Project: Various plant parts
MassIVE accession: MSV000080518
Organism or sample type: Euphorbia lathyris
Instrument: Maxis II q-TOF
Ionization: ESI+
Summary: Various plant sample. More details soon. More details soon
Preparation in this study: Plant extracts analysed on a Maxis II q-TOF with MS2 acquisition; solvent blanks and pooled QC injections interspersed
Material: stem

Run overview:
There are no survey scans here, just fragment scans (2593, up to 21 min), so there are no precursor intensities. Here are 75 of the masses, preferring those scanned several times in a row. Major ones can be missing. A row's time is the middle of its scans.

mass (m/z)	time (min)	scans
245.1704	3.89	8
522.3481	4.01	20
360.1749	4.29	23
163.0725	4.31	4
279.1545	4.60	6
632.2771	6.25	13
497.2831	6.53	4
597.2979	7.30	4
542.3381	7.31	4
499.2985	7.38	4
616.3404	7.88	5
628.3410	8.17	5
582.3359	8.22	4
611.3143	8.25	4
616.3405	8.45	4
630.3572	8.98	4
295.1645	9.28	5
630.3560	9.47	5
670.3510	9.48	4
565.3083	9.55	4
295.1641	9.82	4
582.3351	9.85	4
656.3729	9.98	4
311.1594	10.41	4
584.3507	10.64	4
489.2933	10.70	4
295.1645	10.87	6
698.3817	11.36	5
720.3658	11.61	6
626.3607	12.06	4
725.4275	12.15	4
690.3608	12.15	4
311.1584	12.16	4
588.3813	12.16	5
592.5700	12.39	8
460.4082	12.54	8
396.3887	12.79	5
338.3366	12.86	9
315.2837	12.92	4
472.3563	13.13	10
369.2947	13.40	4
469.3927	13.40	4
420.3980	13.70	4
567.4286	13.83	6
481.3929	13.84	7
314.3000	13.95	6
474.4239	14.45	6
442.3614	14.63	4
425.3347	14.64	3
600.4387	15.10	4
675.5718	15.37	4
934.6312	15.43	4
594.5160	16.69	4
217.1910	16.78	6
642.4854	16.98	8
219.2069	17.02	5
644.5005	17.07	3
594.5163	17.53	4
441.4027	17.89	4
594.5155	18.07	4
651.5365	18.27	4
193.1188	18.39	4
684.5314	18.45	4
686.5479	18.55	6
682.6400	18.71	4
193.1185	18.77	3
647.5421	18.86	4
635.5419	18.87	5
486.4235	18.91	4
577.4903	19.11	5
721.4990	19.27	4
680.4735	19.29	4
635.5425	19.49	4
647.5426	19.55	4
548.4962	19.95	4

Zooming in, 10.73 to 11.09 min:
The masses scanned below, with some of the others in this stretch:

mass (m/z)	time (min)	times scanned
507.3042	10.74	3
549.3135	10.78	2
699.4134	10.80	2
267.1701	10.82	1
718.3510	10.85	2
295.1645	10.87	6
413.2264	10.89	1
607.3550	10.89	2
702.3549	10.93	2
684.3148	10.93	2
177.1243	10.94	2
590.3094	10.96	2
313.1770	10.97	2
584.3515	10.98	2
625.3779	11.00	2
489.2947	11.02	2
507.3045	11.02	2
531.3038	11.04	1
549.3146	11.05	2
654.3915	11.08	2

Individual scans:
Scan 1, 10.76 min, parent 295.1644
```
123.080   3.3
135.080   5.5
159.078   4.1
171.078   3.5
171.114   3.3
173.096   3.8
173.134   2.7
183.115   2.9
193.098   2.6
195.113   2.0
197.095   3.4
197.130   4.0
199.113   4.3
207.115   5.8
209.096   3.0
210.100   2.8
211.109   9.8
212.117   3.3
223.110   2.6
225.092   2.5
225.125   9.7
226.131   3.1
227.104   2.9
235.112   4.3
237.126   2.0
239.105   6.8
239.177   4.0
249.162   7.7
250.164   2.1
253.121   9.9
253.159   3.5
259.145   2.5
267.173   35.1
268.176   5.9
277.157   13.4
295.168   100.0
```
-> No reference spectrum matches. Formula candidates: C13H28O5P+ 0.37.

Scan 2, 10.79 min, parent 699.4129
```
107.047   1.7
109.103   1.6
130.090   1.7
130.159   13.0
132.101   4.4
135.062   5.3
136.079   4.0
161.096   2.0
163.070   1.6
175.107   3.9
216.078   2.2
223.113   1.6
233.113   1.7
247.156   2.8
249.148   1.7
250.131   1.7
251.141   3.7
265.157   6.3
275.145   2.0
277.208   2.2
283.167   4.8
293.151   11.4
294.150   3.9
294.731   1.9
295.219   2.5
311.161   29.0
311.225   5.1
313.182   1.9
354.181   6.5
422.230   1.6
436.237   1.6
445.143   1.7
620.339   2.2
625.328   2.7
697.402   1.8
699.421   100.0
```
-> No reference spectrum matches. No confident formula. Small ions: 130.159 C8H20N+, 109.103 C8H13+.

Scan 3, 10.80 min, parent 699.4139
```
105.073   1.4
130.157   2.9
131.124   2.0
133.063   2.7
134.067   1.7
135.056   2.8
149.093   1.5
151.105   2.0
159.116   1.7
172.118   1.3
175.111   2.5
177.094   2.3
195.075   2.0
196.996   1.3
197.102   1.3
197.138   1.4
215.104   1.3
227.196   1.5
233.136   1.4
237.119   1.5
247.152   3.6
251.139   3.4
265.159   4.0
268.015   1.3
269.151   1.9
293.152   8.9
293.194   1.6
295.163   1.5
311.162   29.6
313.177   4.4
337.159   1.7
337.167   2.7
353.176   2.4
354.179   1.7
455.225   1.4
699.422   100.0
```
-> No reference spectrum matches. Formula candidates: C42H53F2N4O3+ 0.30.

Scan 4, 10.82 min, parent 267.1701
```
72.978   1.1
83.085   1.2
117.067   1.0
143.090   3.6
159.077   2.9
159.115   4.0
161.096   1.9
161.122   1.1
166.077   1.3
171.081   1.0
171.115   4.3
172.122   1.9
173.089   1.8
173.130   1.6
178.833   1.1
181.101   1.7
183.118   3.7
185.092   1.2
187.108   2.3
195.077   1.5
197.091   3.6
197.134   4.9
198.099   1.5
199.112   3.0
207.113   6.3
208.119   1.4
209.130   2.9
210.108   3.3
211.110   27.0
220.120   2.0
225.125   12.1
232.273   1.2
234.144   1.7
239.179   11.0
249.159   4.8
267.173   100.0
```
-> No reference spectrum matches. Formula candidates: C12H28O4P+ 0.11. Mass differences fit H2O to 249.159.

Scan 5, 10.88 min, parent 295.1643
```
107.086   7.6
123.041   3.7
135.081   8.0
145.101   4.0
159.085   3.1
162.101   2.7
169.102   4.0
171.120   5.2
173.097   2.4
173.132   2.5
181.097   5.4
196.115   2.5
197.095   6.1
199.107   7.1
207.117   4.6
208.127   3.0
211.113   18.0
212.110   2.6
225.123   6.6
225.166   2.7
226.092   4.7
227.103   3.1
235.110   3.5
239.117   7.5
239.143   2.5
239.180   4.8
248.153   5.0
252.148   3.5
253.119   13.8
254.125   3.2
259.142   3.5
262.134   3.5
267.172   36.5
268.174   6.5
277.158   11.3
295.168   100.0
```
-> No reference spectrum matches. Formula candidates: C15H23N2O4+ 0.30. Mass differences fit C3H6 to 253.119. Small ions: 107.086 C8H11+.

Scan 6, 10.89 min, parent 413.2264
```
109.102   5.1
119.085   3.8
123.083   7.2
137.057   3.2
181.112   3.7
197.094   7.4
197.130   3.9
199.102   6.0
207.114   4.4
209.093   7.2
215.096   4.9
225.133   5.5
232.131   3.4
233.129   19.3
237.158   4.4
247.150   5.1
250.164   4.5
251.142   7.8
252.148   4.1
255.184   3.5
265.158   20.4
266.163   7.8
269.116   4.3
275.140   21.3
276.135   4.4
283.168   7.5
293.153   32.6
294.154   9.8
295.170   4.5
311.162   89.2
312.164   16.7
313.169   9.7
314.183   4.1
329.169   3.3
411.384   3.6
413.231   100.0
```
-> Tentative composition C25H31O5+. What was isolated is the M+2 isotope of that ion. Estimated probability 0.53.

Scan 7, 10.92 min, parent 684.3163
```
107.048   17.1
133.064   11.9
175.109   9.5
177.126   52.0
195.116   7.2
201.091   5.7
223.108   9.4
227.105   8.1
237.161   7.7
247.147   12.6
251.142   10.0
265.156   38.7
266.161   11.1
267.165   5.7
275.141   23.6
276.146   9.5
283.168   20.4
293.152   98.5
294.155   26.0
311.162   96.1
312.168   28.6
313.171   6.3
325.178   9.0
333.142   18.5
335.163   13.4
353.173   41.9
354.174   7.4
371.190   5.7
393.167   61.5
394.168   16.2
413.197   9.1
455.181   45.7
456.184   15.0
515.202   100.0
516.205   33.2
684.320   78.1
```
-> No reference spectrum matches. Formula candidates: C33H51NO12P+ 0.15; C40H46NO9+ 0.11.

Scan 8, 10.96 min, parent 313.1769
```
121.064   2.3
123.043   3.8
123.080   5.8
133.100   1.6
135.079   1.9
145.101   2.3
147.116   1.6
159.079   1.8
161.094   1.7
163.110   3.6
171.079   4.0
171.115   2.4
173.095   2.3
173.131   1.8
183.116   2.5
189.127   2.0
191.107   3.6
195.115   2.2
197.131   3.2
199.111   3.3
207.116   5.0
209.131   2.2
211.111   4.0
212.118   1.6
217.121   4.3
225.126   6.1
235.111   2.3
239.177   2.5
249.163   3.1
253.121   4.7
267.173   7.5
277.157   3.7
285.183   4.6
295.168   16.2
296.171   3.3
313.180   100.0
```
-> The ion is C20H25O3+. This scan alone may not settle the call. Estimated probability 0.92.
Peak formulas, by exact mass:
m/z 313.180 precursor
m/z 295.168 C20H23O2+ loss of H2O
m/z 285.183 C19H25O2+ loss of CO
m/z 277.157 C20H21O+ loss of 2 H2O
m/z 267.173 C19H23O+ loss of CH2O2
m/z 253.121 C17H17O2+ loss of C3H8O
m/z 249.163 C19H21+ loss of CH2O2 + H2O
m/z 239.177 C18H23+ loss of C2H2O3
m/z 235.111 C17H15O+
m/z 225.126 C16H17O+ loss of C4H8O2
m/z 217.121 C14H17O2+ loss of C6H8O
m/z 211.111 C15H15O+ loss of C5H10O2
m/z 209.131 C16H17+ loss of C4H8O3
m/z 207.116 C16H15+ loss of C4H10O3
m/z 199.111 C14H15O+ loss of C6H10O2
m/z 197.131 C15H17+ loss of C5H8O3
m/z 195.115 C15H15+ loss of C5H10O3
m/z 191.107 C12H15O2+ loss of C8H10O
m/z 189.127 C13H17O+ loss of C7H8O2
m/z 183.116 C14H15+ loss of C6H10O3
m/z 173.131 C13H17+ loss of C7H8O3
m/z 173.095 C12H13O+ loss of C8H12O2
m/z 171.115 C13H15+ loss of C7H10O3
m/z 171.079 C12H11O+ loss of C8H14O2
m/z 163.110 C11H15O+ loss of C9H10O2
m/z 161.094 C11H13O+ loss of C9H12O2
m/z 159.079 C11H11O+ loss of C9H14O2
m/z 147.116 C11H15+ loss of C9H10O3
m/z 145.101 C11H13+ loss of C9H12O3
m/z 135.079 C9H11O+ loss of C11H14O2
m/z 133.100 C10H13+ loss of C10H12O3
m/z 123.080 C8H11O+ loss of C12H14O2
m/z 123.043 C7H7O2+ loss of C13H18O
m/z 121.064 C8H9O+ loss of C12H16O2

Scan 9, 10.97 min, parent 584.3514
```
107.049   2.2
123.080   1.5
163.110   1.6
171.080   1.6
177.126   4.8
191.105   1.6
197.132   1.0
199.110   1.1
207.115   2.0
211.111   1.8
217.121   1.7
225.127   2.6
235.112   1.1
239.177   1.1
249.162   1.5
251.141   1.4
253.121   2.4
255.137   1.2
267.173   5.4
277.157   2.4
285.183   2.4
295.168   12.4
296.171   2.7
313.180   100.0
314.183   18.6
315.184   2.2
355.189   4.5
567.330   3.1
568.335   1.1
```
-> Tentative composition C32H51NNaO7+. Another ion of the same compound would help confirm this. Estimated probability 0.87.

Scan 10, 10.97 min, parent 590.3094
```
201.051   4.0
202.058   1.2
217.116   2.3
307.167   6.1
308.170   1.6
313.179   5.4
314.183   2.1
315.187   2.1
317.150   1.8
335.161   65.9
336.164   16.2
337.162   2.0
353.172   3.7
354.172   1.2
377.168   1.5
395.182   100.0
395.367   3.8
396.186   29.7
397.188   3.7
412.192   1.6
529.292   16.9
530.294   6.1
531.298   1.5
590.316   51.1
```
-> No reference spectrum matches. Formula candidates: C28H49NO10P+ 0.18.

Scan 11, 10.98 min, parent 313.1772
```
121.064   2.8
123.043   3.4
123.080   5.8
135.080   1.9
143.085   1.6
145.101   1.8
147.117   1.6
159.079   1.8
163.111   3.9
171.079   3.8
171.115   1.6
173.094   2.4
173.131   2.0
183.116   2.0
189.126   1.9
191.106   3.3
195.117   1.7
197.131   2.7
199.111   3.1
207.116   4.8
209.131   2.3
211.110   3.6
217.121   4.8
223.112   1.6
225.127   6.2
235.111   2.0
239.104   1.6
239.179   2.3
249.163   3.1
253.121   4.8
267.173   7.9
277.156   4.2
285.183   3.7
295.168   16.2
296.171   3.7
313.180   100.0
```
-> The ion is C20H25O3+. This scan alone may not settle the call. Estimated probability 0.91.
Peak formulas, by exact mass:
m/z 313.180 precursor
m/z 295.168 C20H23O2+ loss of H2O
m/z 285.183 C19H25O2+ loss of CO
m/z 277.156 C20H21O+ loss of 2 H2O
m/z 267.173 C19H23O+ loss of CH2O2
m/z 253.121 C17H17O2+ loss of C3H8O
m/z 249.163 C19H21+ loss of CH2O2 + H2O
m/z 239.179 C18H23+ loss of C2H2O3
m/z 239.104 C16H15O2+ loss of C4H10O
m/z 235.111 C17H15O+
m/z 225.127 C16H17O+ loss of C4H8O2
m/z 223.112 C16H15O+ loss of C4H10O2
m/z 217.121 C14H17O2+ loss of C6H8O
m/z 211.110 C15H15O+ loss of C5H10O2
m/z 209.131 C16H17+ loss of C4H8O3
m/z 207.116 C16H15+ loss of C4H10O3
m/z 199.111 C14H15O+ loss of C6H10O2
m/z 197.131 C15H17+ loss of C5H8O3
m/z 195.117 C15H15+ loss of C5H10O3
m/z 191.106 C12H15O2+ loss of C8H10O
m/z 189.126 C13H17O+ loss of C7H8O2
m/z 183.116 C14H15+ loss of C6H10O3
m/z 173.131 C13H17+ loss of C7H8O3
m/z 173.094 C12H13O+ loss of C8H12O2
m/z 171.115 C13H15+ loss of C7H10O3
m/z 171.079 C12H11O+ loss of C8H14O2
m/z 163.111 C11H15O+ loss of C9H10O2
m/z 159.079 C11H11O+ loss of C9H14O2
m/z 147.117 C11H15+ loss of C9H10O3
m/z 145.101 C11H13+ loss of C9H12O3
m/z 143.085 C11H11+ loss of C9H14O3
m/z 135.080 C9H11O+ loss of C11H14O2
m/z 123.080 C8H11O+ loss of C12H14O2
m/z 123.043 C7H7O2+ loss of C13H18O
m/z 121.064 C8H9O+ loss of C12H16O2

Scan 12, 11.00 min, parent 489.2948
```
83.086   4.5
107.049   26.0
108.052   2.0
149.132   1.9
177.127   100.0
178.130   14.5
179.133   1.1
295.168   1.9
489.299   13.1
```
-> Tentative composition C32H41O4+. Another ion of the same compound would help confirm this. Estimated probability 0.64.
Peak formulas, by exact mass:
m/z 489.299 precursor
m/z 177.127 C12H17O+
m/z 107.049 C7H7O+
m/z 83.086 C6H11+

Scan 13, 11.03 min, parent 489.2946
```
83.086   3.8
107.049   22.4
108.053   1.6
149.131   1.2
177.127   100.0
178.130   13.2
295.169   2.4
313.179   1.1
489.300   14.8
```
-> Tentative composition C32H41O4+. Another ion of the same compound would help confirm this. Estimated probability 0.57.
Peak formulas, by exact mass:
m/z 489.300 precursor
m/z 177.127 C12H17O+
m/z 107.049 C7H7O+

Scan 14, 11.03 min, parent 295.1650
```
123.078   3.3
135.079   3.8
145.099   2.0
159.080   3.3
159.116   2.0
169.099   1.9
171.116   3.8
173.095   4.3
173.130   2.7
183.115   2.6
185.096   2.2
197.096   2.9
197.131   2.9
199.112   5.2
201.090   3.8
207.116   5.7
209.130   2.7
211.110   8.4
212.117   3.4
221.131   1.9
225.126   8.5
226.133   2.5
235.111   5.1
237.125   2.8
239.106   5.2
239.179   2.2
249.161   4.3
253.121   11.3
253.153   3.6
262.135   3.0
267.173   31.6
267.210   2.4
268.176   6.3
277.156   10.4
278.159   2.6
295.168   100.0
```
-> Tentative composition C20H23O2+. Estimated probability 0.73.
Peak formulas, by exact mass:
m/z 295.168 precursor
m/z 277.156 C20H21O+ loss of H2O
m/z 267.173 C19H23O+ loss of CO
m/z 253.121 C17H17O2+ loss of C3H6
m/z 249.161 C19H21+ loss of CH2O2
m/z 239.179 C18H23+ loss of C2O2
m/z 239.106 C16H15O2+ loss of C4H8
m/z 237.125 C17H17O+ loss of C3H6O
m/z 235.111 C17H15O+ loss of C3H8O
m/z 225.126 C16H17O+ loss of C4H6O
m/z 221.131 C17H17+ loss of C3H6O2
m/z 211.110 C15H15O+ loss of C5H8O
m/z 209.130 C16H17+ loss of C4H6O2
m/z 207.116 C16H15+ loss of C4H8O2
m/z 201.090 C13H13O2+ loss of C7H10
m/z 199.112 C14H15O+ loss of C6H8O
m/z 197.131 C15H17+ loss of C5H6O2
m/z 197.096 C14H13O+ loss of C6H10O
m/z 185.096 C13H13O+ loss of C7H10O
m/z 183.115 C14H15+ loss of C6H8O2
m/z 173.130 C13H17+ loss of C7H6O2
m/z 173.095 C12H13O+ loss of C8H10O
m/z 171.116 C13H15+ loss of C7H8O2
m/z 169.099 C13H13+ loss of C7H10O2
m/z 159.116 C12H15+ loss of C8H8O2
m/z 159.080 C11H11O+ loss of C9H12O
m/z 145.099 C11H13+ loss of C9H10O2
m/z 135.079 C9H11O+ loss of C11H12O
m/z 123.078 C8H11O+ loss of C12H12O

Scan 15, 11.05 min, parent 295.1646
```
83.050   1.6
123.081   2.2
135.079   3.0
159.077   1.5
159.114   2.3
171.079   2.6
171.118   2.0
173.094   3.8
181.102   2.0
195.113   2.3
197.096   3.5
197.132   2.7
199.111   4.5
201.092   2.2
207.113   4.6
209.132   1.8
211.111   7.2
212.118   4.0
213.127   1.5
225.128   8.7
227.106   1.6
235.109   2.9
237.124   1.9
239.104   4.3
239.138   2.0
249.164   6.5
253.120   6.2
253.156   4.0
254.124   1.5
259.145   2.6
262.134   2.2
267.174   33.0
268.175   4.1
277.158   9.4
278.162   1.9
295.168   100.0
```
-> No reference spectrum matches. No confident formula. Mass differences fit C2H2O to 253.156, C4H8 to 239.104.

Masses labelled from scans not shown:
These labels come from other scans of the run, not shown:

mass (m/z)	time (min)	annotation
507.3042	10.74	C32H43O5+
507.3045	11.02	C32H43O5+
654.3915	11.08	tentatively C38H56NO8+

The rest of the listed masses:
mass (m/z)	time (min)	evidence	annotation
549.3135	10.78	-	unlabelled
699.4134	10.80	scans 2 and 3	unlabelled
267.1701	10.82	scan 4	unlabelled
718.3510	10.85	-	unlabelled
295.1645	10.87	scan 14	tentatively C20H23O2+
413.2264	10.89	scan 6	perhaps an isotope peak of C25H31O5+
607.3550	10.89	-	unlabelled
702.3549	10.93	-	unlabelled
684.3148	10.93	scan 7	unlabelled
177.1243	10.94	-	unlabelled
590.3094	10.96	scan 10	unlabelled
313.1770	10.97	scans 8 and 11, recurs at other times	probably C20H25O3+ (perhaps background, or a peak's tail)
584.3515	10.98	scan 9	tentatively C32H51NNaO7+
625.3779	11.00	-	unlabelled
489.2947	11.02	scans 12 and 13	tentatively C32H41O4+
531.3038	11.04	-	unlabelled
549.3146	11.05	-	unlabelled